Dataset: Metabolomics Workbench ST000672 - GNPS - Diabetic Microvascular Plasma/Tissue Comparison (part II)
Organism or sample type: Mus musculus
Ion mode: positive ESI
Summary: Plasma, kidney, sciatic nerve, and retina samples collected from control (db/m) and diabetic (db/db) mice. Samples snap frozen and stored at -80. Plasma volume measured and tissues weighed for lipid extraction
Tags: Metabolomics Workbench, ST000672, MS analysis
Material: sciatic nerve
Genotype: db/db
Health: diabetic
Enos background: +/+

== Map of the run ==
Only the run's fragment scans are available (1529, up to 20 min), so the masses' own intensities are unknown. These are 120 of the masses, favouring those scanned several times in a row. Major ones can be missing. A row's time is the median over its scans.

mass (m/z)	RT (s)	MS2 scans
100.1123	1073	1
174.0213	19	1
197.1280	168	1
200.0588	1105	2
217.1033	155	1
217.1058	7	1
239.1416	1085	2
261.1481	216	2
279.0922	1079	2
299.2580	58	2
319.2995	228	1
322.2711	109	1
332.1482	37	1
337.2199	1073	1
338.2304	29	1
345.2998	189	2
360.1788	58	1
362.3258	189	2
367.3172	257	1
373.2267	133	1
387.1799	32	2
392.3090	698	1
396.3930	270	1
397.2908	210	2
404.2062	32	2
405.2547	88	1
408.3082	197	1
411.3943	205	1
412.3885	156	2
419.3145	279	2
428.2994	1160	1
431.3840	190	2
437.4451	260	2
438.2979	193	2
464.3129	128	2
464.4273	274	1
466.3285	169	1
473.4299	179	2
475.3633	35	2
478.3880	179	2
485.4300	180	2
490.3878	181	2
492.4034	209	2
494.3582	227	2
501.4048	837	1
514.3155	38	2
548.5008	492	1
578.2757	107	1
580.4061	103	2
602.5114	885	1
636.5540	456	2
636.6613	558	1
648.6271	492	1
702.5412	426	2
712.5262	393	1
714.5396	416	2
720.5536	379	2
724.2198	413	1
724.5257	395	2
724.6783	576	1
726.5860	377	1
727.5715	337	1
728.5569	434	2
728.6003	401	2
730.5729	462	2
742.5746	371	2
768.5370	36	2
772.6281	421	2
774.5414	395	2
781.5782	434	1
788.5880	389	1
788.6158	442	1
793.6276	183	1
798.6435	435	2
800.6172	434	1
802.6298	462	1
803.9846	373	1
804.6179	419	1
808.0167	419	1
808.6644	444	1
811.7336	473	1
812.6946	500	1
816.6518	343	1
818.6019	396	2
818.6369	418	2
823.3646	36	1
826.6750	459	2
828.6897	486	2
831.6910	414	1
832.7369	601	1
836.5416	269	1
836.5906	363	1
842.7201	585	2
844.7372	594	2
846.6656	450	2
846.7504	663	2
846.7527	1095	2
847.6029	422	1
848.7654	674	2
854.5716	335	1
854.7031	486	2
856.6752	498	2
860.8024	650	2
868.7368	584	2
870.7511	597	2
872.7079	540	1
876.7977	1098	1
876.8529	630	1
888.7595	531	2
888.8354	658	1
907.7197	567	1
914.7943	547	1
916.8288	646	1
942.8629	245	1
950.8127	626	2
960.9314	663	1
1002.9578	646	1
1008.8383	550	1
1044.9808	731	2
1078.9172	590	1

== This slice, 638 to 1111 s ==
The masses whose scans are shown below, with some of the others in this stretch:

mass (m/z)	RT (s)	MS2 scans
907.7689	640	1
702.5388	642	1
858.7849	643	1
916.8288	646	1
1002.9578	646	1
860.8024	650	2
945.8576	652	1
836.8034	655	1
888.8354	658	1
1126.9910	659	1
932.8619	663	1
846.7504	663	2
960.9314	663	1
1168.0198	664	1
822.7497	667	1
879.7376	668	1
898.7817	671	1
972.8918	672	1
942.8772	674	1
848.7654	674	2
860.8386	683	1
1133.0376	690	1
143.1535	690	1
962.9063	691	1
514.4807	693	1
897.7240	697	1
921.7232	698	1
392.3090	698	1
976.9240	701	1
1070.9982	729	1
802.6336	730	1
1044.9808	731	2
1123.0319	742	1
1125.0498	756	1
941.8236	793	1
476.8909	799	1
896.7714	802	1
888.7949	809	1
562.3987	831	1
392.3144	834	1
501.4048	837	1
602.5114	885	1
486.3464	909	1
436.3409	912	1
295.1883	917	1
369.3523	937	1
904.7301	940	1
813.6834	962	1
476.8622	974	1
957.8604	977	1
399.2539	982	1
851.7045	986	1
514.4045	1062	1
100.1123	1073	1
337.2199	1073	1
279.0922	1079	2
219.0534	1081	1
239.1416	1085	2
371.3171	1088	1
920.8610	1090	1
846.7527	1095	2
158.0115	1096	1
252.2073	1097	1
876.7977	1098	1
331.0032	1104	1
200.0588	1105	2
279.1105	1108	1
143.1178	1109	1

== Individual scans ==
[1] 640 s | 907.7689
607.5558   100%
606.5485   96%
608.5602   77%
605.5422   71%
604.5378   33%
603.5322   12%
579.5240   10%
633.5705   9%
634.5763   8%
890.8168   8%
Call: Ion formula probably C57H104NaO6+. Another ion of the same compound would help confirm this.

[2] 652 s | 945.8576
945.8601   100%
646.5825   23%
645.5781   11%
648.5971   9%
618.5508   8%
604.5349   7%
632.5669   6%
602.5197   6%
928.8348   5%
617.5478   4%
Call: Ion formula probably C59H113N2O6+. Another ion of the same compound would help confirm this. Estimated probability 0.84.
Peak assignments:
- m/z 945.8601 precursor
- m/z 928.8348 C59H110NO6+ (NH3 lost)
- m/z 648.5971 C41H78NO4+
- m/z 646.5825 C41H76NO4+
- m/z 645.5781 C37H77N2O6+
- m/z 618.5508 C39H72NO4+
- m/z 604.5349 C38H70NO4+
- m/z 602.5197 C38H68NO4+

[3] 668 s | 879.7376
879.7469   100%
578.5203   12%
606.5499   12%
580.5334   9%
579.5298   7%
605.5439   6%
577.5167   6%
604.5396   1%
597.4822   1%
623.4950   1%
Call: Ion formula probably C55H100NaO6+. The call may need more than this one scan.

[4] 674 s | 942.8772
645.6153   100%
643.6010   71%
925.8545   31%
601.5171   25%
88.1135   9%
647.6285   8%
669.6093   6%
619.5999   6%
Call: Ion formula probably C61H116NO5+.
Peak assignments:
- m/z 925.8545 C61H113O5+ (NH3 lost)
- m/z 645.6153 C43H81O3+
- m/z 643.6010 C43H79O3+
- m/z 619.5999 C41H79O3+
- m/z 601.5171 C39H69O4+

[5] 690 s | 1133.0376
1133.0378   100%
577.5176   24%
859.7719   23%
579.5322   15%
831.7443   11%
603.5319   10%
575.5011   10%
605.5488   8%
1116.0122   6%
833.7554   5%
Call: The ion is C71H138NO8+.

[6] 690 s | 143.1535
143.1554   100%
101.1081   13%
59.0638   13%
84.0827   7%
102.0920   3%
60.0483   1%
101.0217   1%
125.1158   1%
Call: Ion formula probably C8H19N2+. The call may need more than this one scan.

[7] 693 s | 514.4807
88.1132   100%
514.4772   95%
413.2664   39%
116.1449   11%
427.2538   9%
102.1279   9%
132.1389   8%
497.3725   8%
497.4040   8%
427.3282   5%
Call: Fragments with one fitting formula: 132.1389 C7H18NO+, 102.1279 C6H16N+, 88.1132 C5H14N+. No formula scored well. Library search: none.

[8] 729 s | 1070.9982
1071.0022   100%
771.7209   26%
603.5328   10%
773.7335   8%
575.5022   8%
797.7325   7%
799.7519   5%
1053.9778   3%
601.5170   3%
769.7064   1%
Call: Ion formula probably C69H132NO6+. Estimated probability 0.81.
Peak assignments:
- m/z 1071.0022 precursor
- m/z 1053.9778 C69H129O6+ (NH3 lost)
- m/z 799.7519 C53H99O4+
- m/z 797.7325 C52H95NO4+•
- m/z 771.7209 C51H95O4+
- m/z 769.7064 C51H93O4+
- m/z 603.5328 C39H71O4+
- m/z 601.5170 C39H69O4+

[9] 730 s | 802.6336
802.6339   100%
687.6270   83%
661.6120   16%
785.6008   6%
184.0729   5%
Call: Ion formula probably C45H89NO8P+. Estimated probability 0.89.
Peak assignments:
- m/z 802.6339 precursor
- m/z 661.6120 C43H81O4+ (C2H8NO4P lost)
- m/z 184.0729 C5H15NO4P+

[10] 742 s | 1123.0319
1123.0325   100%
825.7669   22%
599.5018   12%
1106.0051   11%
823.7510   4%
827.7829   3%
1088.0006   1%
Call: Ion formula probably C73H136NO6+.
Peak assignments:
- m/z 1123.0325 precursor
- m/z 1106.0051 C73H133O6+ (NH3 lost)
- m/z 1088.0006 C73H131O5+ (H2O + NH3 lost)
- m/z 827.7829 C55H103O4+
- m/z 825.7669 C55H101O4+
- m/z 823.7510 C55H99O4+

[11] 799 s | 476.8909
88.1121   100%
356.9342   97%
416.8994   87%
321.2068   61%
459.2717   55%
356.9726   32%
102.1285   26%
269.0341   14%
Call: Fragments with one fitting formula: 102.1285 C6H16N+, 88.1121 C5H14N+. No formula scored well. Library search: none.

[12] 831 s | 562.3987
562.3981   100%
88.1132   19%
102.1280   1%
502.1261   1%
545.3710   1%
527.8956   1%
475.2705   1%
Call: Fragments with one fitting formula: 102.1280 C6H16N+, 88.1132 C5H14N+. No formula scored well. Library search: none.

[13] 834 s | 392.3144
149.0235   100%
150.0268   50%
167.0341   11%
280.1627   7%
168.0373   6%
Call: Ion formula probably C24H42NO3+. The call may need more than this one scan. Estimated probability 0.74.
Peak assignments:
- m/z 149.0235 C8H5O3+

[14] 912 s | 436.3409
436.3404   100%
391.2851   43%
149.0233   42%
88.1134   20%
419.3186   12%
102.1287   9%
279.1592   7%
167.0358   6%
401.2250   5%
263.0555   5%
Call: Neutral losses: NH3 to 419.3186, C2H7N to 391.2851. Fragments with one fitting formula: 102.1287 C6H16N+. No formula scored well. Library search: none.

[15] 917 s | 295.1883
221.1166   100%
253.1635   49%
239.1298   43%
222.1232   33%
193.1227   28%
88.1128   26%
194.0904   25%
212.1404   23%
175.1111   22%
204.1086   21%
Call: Fragments with one fitting formula: 88.1128 C5H14N+. No formula scored well. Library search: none.

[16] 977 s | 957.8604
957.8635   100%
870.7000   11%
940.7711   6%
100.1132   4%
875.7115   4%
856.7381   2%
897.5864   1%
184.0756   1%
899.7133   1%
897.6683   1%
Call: Fragments with one fitting formula: 100.1132 C6H14N+. No formula scored well. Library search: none.

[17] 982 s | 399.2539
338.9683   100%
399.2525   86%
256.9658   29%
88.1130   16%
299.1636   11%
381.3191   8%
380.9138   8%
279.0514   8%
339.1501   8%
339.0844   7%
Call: Fragments with one fitting formula: 88.1130 C5H14N+. No formula scored well. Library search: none.

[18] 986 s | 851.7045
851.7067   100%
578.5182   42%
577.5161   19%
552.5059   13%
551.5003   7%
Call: Ion formula probably C53H96NaO6+. Another ion of the same compound would help confirm this.

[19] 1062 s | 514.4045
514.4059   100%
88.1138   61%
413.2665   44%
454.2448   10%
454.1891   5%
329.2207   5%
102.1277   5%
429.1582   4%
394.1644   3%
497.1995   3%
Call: Fragments with one fitting formula: 102.1277 C6H16N+. No formula scored well. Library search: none.

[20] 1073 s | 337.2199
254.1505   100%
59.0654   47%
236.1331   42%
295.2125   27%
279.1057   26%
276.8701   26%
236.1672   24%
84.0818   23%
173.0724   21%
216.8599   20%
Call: Neutral losses: C2H2O to 295.2125. Fragments with one fitting formula: 84.0818 C5H10N+. Commonly read as 84.0818 (lysine or pipecolate immonium), though other structures fit. No formula scored well. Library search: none.

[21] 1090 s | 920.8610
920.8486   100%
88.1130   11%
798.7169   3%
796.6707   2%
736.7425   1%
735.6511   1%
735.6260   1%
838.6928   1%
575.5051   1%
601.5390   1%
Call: Ion formula probably C58H114NO6+. Estimated probability 0.76.
Peak assignments:
- m/z 735.6511 C46H87O6+ (C12H27N lost)
- m/z 601.5390 C36H73O6+

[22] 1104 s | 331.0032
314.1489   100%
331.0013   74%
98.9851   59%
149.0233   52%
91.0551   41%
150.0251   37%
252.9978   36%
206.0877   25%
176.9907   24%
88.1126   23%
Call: Fragments with one fitting formula: 91.0551 C7H7+, 88.1126 C5H14N+. Commonly read as 91.0551 (benzyl or tropylium), though other structures fit. No formula scored well. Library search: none.

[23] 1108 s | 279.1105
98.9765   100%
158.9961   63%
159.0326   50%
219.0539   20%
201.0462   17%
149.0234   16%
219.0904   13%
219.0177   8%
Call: Reads as metal adduct ion. Estimated probability 0.79.

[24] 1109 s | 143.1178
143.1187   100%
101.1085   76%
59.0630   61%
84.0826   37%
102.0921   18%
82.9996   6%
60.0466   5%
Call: Likely formula C7H14N2O ([M+H]+, ion C7H15N2O+).

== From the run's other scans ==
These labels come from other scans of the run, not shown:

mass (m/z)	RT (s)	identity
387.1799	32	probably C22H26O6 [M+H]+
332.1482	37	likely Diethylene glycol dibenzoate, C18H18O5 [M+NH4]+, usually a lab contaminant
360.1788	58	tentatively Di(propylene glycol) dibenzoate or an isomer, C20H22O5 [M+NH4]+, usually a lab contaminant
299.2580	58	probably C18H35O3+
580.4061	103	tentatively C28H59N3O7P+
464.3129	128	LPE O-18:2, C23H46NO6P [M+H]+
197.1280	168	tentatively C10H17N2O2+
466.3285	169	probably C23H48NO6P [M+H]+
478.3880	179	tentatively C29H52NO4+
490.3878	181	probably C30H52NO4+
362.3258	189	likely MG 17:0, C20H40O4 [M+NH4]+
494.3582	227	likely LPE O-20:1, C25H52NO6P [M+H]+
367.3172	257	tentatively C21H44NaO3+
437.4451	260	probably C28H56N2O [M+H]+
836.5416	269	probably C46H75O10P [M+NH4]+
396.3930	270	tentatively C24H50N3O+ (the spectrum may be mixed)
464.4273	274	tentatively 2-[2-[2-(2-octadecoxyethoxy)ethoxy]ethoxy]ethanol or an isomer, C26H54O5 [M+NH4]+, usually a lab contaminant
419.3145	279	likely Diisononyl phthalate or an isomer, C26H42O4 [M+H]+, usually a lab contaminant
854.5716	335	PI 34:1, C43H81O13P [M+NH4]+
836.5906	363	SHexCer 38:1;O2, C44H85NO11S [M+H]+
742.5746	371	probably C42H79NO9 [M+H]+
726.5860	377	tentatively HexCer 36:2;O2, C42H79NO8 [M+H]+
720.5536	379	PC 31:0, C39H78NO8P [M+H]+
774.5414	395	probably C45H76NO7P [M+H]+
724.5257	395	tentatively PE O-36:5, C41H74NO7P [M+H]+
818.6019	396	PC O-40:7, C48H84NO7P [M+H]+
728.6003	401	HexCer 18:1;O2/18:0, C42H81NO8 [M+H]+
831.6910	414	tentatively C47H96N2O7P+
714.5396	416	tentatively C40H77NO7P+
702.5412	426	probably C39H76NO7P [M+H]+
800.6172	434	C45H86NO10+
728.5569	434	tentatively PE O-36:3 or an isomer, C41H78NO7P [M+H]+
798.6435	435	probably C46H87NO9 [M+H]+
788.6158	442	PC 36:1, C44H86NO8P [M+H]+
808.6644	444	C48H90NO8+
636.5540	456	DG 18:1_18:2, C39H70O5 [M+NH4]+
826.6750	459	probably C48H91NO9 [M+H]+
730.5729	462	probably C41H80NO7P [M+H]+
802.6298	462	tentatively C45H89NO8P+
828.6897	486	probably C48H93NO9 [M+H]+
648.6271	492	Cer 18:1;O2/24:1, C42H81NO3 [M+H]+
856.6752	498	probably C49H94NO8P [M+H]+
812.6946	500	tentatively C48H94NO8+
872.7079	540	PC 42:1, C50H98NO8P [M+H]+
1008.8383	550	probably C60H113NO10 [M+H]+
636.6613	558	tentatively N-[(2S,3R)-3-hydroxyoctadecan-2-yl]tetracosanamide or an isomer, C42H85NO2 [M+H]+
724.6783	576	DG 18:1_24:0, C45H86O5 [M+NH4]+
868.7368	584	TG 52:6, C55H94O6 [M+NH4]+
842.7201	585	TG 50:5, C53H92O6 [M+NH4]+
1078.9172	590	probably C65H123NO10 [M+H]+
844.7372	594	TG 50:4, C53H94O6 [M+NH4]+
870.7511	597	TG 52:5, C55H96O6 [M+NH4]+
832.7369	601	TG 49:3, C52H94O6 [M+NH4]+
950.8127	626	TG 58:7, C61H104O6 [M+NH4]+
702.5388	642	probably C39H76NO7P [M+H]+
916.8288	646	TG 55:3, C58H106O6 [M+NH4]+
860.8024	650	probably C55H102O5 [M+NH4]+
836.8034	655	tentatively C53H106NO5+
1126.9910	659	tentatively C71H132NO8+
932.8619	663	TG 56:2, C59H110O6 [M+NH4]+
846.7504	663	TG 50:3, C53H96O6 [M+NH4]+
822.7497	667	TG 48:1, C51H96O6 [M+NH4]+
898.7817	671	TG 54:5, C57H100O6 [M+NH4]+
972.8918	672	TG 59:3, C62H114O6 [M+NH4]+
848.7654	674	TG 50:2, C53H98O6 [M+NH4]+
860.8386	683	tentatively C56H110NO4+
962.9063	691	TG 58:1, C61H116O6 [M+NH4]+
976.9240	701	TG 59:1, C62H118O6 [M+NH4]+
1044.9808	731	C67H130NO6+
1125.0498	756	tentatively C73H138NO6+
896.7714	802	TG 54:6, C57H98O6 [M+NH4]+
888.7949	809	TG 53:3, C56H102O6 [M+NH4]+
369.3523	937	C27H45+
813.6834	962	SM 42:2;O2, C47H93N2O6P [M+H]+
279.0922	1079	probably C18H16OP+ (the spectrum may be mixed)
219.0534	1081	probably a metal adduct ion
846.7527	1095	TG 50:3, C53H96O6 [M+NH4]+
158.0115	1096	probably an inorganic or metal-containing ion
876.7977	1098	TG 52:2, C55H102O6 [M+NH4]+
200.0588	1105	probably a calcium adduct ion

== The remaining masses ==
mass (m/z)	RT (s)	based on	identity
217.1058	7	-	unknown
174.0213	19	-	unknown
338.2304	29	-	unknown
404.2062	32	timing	probably [M+NH4]+ of the molecule that gives 387.1799 (C22H26O6)
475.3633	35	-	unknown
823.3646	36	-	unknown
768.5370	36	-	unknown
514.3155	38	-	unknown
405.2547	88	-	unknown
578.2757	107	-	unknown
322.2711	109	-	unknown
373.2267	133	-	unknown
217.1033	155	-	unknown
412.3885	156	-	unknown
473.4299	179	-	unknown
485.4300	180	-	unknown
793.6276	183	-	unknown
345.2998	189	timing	probably [M+H]+ of the molecule that gives 362.3258 (likely MG 17:0)
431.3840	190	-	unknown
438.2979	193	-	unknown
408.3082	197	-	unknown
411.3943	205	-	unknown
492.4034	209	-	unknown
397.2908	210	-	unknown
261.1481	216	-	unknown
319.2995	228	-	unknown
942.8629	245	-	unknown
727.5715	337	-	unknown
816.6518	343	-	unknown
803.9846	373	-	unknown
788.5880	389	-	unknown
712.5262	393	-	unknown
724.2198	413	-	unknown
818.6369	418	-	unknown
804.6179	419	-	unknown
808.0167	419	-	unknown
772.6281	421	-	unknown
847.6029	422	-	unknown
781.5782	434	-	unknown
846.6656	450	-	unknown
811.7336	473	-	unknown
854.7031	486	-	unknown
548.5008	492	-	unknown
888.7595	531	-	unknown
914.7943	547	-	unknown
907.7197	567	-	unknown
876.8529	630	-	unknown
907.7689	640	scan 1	tentatively C57H104NaO6+
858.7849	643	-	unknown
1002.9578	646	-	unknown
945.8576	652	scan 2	tentatively C59H113N2O6+
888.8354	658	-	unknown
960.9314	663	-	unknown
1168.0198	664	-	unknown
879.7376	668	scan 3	tentatively C55H100NaO6+
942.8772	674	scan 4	tentatively C61H116NO5+
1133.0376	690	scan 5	probably C71H138NO8+
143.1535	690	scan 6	tentatively C8H19N2+
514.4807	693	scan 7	unknown
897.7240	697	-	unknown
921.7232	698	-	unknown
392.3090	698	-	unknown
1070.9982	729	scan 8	tentatively C69H132NO6+
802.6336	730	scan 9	tentatively C45H89NO8P+
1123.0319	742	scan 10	tentatively C73H136NO6+
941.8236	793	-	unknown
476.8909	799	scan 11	unknown
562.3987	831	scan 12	unknown
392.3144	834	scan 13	tentatively C24H42NO3+
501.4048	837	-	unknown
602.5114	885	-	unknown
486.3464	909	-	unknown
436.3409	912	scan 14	unknown
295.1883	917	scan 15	unknown
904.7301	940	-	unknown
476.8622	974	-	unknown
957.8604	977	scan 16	unknown
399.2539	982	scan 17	unknown
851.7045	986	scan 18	tentatively C53H96NaO6+
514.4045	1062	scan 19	unknown
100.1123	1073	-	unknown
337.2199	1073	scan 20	unknown
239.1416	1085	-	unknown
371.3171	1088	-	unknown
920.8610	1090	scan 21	tentatively C58H114NO6+
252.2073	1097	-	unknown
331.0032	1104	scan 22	unknown
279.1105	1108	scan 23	probably a metal adduct ion
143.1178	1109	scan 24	probably C7H14N2O [M+H]+
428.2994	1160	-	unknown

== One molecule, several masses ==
- At 32 s, 2 masses probably come from one molecule, C22H26O6: 387.1799 [M+H]+ and 404.2062 [M+NH4]+.
- At 189 s, 2 masses probably come from one molecule, likely MG 17:0 (C20H40O4): 362.3258 [M+NH4]+ and 345.2998 [M+H]+.